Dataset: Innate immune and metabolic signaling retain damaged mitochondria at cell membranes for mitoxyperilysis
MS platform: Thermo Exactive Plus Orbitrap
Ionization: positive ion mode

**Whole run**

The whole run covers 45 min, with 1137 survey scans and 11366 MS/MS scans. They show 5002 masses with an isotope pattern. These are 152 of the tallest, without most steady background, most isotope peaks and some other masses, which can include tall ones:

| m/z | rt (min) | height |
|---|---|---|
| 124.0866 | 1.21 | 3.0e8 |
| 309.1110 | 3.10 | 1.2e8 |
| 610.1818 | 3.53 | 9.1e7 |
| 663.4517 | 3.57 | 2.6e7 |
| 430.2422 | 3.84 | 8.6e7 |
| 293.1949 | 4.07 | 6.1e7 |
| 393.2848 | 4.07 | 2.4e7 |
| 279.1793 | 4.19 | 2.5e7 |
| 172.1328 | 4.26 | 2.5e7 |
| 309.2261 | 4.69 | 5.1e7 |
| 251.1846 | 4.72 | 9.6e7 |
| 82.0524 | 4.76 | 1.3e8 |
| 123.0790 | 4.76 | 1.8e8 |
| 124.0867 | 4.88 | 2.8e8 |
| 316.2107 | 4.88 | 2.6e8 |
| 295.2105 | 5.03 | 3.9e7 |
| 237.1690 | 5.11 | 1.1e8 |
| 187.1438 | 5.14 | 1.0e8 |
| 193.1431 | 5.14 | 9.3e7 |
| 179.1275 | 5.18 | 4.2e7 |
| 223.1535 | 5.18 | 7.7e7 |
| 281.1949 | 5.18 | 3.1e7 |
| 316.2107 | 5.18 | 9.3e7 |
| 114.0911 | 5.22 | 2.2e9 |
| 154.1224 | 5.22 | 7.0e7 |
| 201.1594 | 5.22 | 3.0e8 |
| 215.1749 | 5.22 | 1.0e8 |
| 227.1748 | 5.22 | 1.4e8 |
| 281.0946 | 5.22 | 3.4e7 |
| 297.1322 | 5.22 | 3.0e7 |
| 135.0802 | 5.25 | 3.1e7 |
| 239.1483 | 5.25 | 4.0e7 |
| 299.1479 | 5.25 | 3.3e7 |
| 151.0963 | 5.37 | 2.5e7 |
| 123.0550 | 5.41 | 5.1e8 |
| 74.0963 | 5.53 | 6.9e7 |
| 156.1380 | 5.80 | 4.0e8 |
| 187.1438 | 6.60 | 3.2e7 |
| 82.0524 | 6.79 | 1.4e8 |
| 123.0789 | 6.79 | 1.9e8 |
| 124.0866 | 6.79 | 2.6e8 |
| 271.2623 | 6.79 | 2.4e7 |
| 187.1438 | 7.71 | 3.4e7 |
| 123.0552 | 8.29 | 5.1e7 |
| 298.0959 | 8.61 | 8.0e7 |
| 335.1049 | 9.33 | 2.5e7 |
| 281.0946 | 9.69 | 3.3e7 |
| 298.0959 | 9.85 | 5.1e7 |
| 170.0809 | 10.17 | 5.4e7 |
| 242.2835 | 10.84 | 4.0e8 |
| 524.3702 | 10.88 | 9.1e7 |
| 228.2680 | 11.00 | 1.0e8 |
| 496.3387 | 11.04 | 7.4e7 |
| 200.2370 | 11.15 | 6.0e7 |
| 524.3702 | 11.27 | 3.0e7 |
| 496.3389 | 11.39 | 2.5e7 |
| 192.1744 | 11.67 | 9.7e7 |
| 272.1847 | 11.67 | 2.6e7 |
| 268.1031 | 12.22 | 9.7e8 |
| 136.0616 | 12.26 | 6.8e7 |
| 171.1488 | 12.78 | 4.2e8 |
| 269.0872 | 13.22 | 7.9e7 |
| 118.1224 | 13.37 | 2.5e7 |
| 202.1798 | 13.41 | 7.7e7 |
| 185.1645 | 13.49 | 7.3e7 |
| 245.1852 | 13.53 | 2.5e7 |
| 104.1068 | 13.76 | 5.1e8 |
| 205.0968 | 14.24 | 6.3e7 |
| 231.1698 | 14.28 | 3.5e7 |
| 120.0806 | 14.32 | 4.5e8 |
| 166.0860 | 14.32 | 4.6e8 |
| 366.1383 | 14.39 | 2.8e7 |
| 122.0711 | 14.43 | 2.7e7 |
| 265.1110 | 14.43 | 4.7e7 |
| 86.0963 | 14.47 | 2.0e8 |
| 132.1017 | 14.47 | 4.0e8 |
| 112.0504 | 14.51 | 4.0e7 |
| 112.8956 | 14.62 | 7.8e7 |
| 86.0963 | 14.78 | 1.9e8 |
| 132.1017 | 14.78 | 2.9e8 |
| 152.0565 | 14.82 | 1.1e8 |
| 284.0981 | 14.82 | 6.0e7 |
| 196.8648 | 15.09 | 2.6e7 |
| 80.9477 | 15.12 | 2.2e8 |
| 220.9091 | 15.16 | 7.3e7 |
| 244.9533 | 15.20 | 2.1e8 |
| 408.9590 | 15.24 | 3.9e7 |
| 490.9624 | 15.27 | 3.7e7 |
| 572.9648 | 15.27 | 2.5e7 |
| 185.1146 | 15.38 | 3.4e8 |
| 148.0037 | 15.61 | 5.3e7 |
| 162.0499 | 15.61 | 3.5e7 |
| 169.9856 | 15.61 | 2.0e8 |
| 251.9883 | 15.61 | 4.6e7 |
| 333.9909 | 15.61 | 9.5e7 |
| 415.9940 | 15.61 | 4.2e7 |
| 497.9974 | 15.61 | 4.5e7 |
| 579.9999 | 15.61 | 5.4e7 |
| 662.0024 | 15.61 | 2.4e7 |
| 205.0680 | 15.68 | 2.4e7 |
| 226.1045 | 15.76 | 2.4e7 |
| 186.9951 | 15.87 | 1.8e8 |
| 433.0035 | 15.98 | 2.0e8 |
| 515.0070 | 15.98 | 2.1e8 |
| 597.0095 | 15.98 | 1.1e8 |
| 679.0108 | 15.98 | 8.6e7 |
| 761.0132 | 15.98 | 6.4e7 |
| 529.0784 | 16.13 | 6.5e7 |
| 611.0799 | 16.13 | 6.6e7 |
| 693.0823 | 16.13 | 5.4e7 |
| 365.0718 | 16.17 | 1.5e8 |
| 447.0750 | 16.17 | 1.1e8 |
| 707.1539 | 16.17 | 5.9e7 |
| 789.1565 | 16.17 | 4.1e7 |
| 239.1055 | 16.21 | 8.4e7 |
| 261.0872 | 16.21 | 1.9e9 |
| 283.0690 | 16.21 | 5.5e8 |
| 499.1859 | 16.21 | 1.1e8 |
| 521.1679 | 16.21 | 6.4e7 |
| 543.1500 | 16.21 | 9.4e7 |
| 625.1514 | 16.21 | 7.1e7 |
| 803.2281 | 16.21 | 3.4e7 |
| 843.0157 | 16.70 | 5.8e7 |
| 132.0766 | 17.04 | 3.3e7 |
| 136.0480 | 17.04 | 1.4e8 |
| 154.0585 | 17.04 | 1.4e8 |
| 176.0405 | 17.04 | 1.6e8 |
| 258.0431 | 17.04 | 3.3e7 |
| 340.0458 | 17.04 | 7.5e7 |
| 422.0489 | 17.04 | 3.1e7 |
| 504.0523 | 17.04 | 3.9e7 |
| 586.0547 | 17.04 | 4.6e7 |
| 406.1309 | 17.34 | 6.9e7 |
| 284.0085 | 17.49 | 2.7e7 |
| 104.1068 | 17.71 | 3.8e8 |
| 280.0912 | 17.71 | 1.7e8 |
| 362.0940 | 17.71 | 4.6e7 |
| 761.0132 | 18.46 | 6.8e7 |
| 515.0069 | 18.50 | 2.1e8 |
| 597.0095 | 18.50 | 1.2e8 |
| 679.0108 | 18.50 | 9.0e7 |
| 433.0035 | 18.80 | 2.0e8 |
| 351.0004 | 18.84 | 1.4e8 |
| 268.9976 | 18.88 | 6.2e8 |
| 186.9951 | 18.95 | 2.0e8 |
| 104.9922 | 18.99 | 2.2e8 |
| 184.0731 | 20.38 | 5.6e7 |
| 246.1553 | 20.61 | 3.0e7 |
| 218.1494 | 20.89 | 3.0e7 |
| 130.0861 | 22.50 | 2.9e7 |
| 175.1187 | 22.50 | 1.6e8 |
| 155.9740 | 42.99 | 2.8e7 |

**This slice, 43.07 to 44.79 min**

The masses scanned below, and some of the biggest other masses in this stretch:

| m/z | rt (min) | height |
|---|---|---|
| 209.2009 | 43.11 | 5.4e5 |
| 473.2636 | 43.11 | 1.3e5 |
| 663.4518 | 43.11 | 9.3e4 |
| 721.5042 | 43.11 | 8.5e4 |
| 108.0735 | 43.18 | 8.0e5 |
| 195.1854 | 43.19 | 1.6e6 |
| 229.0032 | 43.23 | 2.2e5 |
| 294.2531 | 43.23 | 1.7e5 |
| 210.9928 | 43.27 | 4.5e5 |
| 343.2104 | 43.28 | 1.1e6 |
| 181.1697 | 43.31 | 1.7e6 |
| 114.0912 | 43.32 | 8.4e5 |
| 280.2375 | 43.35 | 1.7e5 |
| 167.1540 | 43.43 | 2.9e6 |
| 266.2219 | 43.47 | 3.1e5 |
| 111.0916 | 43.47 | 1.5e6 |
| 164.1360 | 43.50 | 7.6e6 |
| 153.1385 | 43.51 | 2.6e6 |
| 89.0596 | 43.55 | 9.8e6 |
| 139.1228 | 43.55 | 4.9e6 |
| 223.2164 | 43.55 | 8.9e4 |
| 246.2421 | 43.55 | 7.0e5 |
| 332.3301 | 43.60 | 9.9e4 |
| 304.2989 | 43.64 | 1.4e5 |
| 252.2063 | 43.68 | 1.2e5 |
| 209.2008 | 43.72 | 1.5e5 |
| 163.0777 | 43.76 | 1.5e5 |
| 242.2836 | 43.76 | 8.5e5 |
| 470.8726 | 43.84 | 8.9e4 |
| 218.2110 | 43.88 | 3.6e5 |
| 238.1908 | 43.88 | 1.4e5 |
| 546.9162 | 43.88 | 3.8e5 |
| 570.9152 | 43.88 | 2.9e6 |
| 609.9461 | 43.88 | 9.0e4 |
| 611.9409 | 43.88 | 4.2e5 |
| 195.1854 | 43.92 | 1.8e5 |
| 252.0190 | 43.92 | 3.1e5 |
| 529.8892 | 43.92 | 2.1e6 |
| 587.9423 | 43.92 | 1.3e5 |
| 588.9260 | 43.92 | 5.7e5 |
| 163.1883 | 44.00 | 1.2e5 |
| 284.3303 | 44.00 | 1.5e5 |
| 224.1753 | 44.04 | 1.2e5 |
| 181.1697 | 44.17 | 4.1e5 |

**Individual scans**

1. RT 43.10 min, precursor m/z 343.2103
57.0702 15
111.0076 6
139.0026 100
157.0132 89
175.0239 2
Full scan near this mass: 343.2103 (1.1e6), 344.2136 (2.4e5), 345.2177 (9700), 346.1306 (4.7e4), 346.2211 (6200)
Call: Tentatively tributyl (Z)-prop-1-ene-1,2,3-tricarboxylate, CCCCOC(=O)C=C(CC(=O)OCCCC)C(=O)OCCCC or a related isomer (C18H30O6, [M+H]+). Likely class: Carboxylic acids and derivatives.
Annotated peaks:
  157.0132: C6H5O5+
  111.0076: C5H3O3+
  57.0702: C4H9+

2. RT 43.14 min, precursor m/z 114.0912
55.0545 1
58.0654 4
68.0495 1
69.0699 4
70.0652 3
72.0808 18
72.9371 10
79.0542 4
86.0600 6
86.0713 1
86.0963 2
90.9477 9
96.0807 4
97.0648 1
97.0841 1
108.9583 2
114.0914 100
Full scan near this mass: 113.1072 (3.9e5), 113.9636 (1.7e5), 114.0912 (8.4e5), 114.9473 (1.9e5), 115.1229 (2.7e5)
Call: Likely formula C6H11NO ([M+H]+, ion C6H12NO+).
Annotated peaks:
  114.0914: C6H12NO+ (precursor)
  97.0648: C6H9O+ loss of NH3
  96.0807: C6H10N+ loss of H2O
  86.0963: C5H12N+ loss of CO
  86.0600: C4H8NO+ loss of C2H4
  79.0542: C6H7+ loss of H2O + NH3
  72.0808: C4H10N+ loss of C2H2O
  70.0652: C4H8N+ loss of C2H4O
  69.0699: C5H9+ loss of CH3NO
  58.0654: C3H8N+ loss of C3H4O
  55.0545: C4H7+ loss of C2H5NO
Possible structures for C6H11NO [M+H]+ (probability):
  Caprolactam, OC1=NCCCCC1 (0.32)
  something else (0.68)

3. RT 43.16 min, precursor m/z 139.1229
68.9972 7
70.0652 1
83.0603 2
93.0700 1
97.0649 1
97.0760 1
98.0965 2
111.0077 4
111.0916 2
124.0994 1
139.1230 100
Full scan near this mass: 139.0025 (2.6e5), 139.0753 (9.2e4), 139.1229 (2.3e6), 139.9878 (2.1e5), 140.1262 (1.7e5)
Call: Best ion formula, uncertain: C8H15N2+.

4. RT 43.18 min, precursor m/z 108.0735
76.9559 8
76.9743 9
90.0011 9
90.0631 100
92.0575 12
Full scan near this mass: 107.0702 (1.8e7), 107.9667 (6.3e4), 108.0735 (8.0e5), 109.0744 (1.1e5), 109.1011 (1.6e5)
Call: Best ion formula, uncertain: C4H11O3+. What was isolated is the M+1 isotope of that ion.

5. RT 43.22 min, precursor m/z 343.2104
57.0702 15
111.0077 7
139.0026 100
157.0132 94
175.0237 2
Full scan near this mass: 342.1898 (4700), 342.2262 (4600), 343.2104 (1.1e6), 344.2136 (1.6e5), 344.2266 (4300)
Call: Tentatively tributyl (Z)-prop-1-ene-1,2,3-tricarboxylate, CCCCOC(=O)C=C(CC(=O)OCCCC)C(=O)OCCCC or a related isomer (C18H30O6, [M+H]+). Likely class: Carboxylic acids and derivatives.
Annotated peaks:
  157.0132: C6H5O5+
  111.0077: C5H3O3+
  57.0702: C4H9+

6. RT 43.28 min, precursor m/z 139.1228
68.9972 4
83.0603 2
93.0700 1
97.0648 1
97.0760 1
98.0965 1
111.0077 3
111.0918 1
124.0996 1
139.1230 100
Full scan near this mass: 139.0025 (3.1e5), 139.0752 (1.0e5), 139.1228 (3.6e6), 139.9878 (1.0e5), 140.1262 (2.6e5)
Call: Best ion formula, uncertain: C8H15N2+.
Annotated peaks:
  139.1230: C8H15N2+ (precursor)
  111.0918: C6H11N2+ loss of C2H4
  98.0965: C6H12N+ loss of C2H3N
  97.0760: C5H9N2+ loss of C3H6
  93.0700: C7H9+ loss of CH6N2
  83.0603: C4H7N2+ loss of C4H8

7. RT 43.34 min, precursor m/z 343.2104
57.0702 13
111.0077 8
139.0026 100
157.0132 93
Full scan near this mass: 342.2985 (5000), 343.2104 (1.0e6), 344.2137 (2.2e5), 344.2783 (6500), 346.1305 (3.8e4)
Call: Tentatively tributyl (Z)-prop-1-ene-1,2,3-tricarboxylate, CCCCOC(=O)C=C(CC(=O)OCCCC)C(=O)OCCCC or a related isomer (C18H30O6, [M+H]+).
Annotated peaks:
  157.0132: C6H5O5+
  111.0077: C5H3O3+
  57.0702: C4H9+

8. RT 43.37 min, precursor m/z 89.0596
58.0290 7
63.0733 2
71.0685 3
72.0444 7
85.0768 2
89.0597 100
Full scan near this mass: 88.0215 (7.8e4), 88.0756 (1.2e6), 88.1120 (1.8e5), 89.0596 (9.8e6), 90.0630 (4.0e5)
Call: Best ion formula, uncertain: C4H9O2+.

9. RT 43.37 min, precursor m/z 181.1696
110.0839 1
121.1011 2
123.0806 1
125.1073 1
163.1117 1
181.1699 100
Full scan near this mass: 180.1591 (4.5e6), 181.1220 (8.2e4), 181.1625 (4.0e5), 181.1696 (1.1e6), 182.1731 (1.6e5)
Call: Best ion formula, uncertain: C11H21N2+.
Annotated peaks:
  181.1699: C11H21N2+ (precursor)
  125.1073: C7H13N2+ loss of C4H8
  121.1011: C9H13+ loss of C2H8N2
Possible structures for C11H20N2 [M+H]+ (probability):
  2,5-dimethyl-6-pentyl-2,3-dihydropyrazine, CCCCCC1=NC(C)CN=C1C (0.09)
  CC1CC(N)=NC2CCCCCC12 (0.05)
  2,6-dimethyl-5-pentyl-2,3-dihydropyrazine, CCCCCC1=NCC(C)N=C1C (0.04)
  something else (0.82)

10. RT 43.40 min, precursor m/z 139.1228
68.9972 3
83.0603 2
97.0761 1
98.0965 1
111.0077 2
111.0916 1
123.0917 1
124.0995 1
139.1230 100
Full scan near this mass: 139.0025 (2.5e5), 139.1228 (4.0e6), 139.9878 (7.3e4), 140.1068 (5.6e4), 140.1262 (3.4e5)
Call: Best ion formula, uncertain: C8H15N2+.
Annotated peaks:
  139.1230: C8H15N2+ (precursor)
  123.0917: C7H11N2+ loss of CH4
  111.0916: C6H11N2+ loss of C2H4
  98.0965: C6H12N+ loss of C2H3N
  97.0761: C5H9N2+ loss of C3H6
  83.0603: C4H7N2+ loss of C4H8

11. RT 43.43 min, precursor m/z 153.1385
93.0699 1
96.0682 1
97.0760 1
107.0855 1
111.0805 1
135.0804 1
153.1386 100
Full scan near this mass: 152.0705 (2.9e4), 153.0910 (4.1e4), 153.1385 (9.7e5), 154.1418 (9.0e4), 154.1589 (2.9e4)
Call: Best ion formula, uncertain: C9H17N2+.
Annotated peaks:
  153.1386: C9H17N2+ (precursor)
  107.0855: C8H11+ loss of CH6N2
  97.0760: C5H9N2+ loss of C4H8
  93.0699: C7H9+ loss of C2H8N2

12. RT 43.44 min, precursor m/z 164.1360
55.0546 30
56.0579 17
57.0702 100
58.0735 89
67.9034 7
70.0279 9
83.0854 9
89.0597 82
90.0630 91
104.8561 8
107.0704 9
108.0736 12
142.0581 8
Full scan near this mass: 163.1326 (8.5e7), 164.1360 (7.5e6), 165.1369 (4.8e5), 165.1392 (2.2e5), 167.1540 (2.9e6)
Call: Precursor loses C4H8 to 108.0736.

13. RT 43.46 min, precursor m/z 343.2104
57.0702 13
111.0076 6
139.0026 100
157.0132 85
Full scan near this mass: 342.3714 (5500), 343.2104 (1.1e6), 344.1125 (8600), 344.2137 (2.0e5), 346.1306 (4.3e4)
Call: Tentatively tributyl (Z)-prop-1-ene-1,2,3-tricarboxylate, CCCCOC(=O)C=C(CC(=O)OCCCC)C(=O)OCCCC or a related isomer (C18H30O6, [M+H]+). Likely class: Carboxylic acids and derivatives.
Annotated peaks:
  157.0132: C6H5O5+
  111.0076: C5H3O3+
  57.0702: C4H9+

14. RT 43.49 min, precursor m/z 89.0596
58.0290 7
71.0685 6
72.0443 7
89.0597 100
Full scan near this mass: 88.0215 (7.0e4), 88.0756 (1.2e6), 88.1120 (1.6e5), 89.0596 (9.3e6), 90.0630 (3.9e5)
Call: Best ion formula, uncertain: C4H9O2+. Another ion of the same compound would help confirm this.

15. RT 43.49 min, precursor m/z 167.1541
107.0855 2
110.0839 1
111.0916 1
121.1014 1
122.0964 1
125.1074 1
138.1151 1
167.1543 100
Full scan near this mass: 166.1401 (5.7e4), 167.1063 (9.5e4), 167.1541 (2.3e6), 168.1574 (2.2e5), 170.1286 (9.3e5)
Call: Composition C10H19N2+; not identified further.
Annotated peaks:
  167.1543: C10H19N2+ (precursor)
  125.1074: C7H13N2+ loss of C3H6
  122.0964: C8H12N+ loss of C2H7N
  121.1014: C9H13+ loss of CH6N2
  111.0916: C6H11N2+ loss of C4H8
  107.0855: C8H11+ loss of C2H8N2

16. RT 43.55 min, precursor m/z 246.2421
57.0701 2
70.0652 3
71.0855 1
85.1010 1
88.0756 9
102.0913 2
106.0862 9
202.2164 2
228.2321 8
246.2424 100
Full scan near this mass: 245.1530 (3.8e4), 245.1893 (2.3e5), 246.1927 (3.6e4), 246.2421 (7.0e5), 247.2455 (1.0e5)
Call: Composition C14H32NO2+; not identified further.
Annotated peaks:
  246.2424: C14H32NO2+ (precursor)
  228.2321: C14H30NO+ loss of H2O
  202.2164: C12H28NO+ loss of C2H4O
  85.1010: C6H13+
  71.0855: C5H11+
  57.0701: C4H9+

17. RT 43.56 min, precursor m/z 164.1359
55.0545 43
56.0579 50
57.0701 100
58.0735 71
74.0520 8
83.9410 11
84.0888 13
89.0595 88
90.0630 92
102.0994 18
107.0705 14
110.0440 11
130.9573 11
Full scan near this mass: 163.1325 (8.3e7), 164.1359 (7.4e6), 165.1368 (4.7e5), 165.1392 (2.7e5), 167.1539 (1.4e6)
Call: Unknown.

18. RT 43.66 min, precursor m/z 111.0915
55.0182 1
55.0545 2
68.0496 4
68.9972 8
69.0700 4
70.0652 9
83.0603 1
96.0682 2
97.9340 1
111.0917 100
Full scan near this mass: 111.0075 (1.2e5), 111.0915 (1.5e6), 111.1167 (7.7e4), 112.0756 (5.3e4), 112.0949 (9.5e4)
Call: Composition C6H11N2+; not identified further.
Annotated peaks:
  111.0917: C6H11N2+ (precursor)
  83.0603: C4H7N2+ loss of C2H4
  70.0652: C4H8N+ loss of C2H3N
  69.0700: C5H9+ loss of CH2N2
  68.0496: C4H6N+ loss of C2H5N
  55.0545: C4H7+ loss of C2H4N2

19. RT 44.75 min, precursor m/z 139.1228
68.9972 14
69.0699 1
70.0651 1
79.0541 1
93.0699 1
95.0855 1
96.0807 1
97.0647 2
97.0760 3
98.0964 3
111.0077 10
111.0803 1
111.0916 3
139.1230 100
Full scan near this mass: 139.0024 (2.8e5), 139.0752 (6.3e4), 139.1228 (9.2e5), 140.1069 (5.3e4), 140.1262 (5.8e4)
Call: Best ion formula, uncertain: C8H15N2+.

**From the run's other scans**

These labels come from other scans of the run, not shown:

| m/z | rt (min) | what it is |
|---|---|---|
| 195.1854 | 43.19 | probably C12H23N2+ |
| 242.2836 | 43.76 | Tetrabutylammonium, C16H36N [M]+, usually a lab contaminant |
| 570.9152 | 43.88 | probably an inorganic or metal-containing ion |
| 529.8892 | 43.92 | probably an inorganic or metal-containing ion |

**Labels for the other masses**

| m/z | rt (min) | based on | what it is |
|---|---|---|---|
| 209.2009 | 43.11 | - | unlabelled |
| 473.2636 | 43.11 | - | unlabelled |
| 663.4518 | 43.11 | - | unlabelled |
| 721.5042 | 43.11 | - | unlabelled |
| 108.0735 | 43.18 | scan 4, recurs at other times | perhaps an isotope peak of C4H11O3+ (perhaps background, or a peak's tail) |
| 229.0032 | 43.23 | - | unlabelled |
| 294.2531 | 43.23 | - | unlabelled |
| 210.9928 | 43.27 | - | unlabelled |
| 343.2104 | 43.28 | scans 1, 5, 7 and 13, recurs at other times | tentatively tributyl (Z)-prop-1-ene-1,2,3-tricarboxylate or an isomer, C18H30O6 [M+H]+, usually a lab contaminant (perhaps background, or a peak's tail) |
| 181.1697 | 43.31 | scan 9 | tentatively C11H21N2+ |
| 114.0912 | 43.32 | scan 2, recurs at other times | probably C6H11NO [M+H]+ (perhaps background, or a peak's tail) |
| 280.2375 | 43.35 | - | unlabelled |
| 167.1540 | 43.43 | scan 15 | C10H19N2+ |
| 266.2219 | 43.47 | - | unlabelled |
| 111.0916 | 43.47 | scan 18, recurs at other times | C6H11N2+ (perhaps background, or a peak's tail) |
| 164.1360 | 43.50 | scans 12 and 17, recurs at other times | unlabelled (perhaps background, or a peak's tail) |
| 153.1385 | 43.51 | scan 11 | tentatively C9H17N2+ |
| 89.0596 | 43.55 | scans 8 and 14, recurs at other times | tentatively C4H9O2+ (perhaps background, or a peak's tail) |
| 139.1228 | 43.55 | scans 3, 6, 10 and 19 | tentatively C8H15N2+ |
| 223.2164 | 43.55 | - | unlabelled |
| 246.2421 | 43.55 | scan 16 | C14H32NO2+ |
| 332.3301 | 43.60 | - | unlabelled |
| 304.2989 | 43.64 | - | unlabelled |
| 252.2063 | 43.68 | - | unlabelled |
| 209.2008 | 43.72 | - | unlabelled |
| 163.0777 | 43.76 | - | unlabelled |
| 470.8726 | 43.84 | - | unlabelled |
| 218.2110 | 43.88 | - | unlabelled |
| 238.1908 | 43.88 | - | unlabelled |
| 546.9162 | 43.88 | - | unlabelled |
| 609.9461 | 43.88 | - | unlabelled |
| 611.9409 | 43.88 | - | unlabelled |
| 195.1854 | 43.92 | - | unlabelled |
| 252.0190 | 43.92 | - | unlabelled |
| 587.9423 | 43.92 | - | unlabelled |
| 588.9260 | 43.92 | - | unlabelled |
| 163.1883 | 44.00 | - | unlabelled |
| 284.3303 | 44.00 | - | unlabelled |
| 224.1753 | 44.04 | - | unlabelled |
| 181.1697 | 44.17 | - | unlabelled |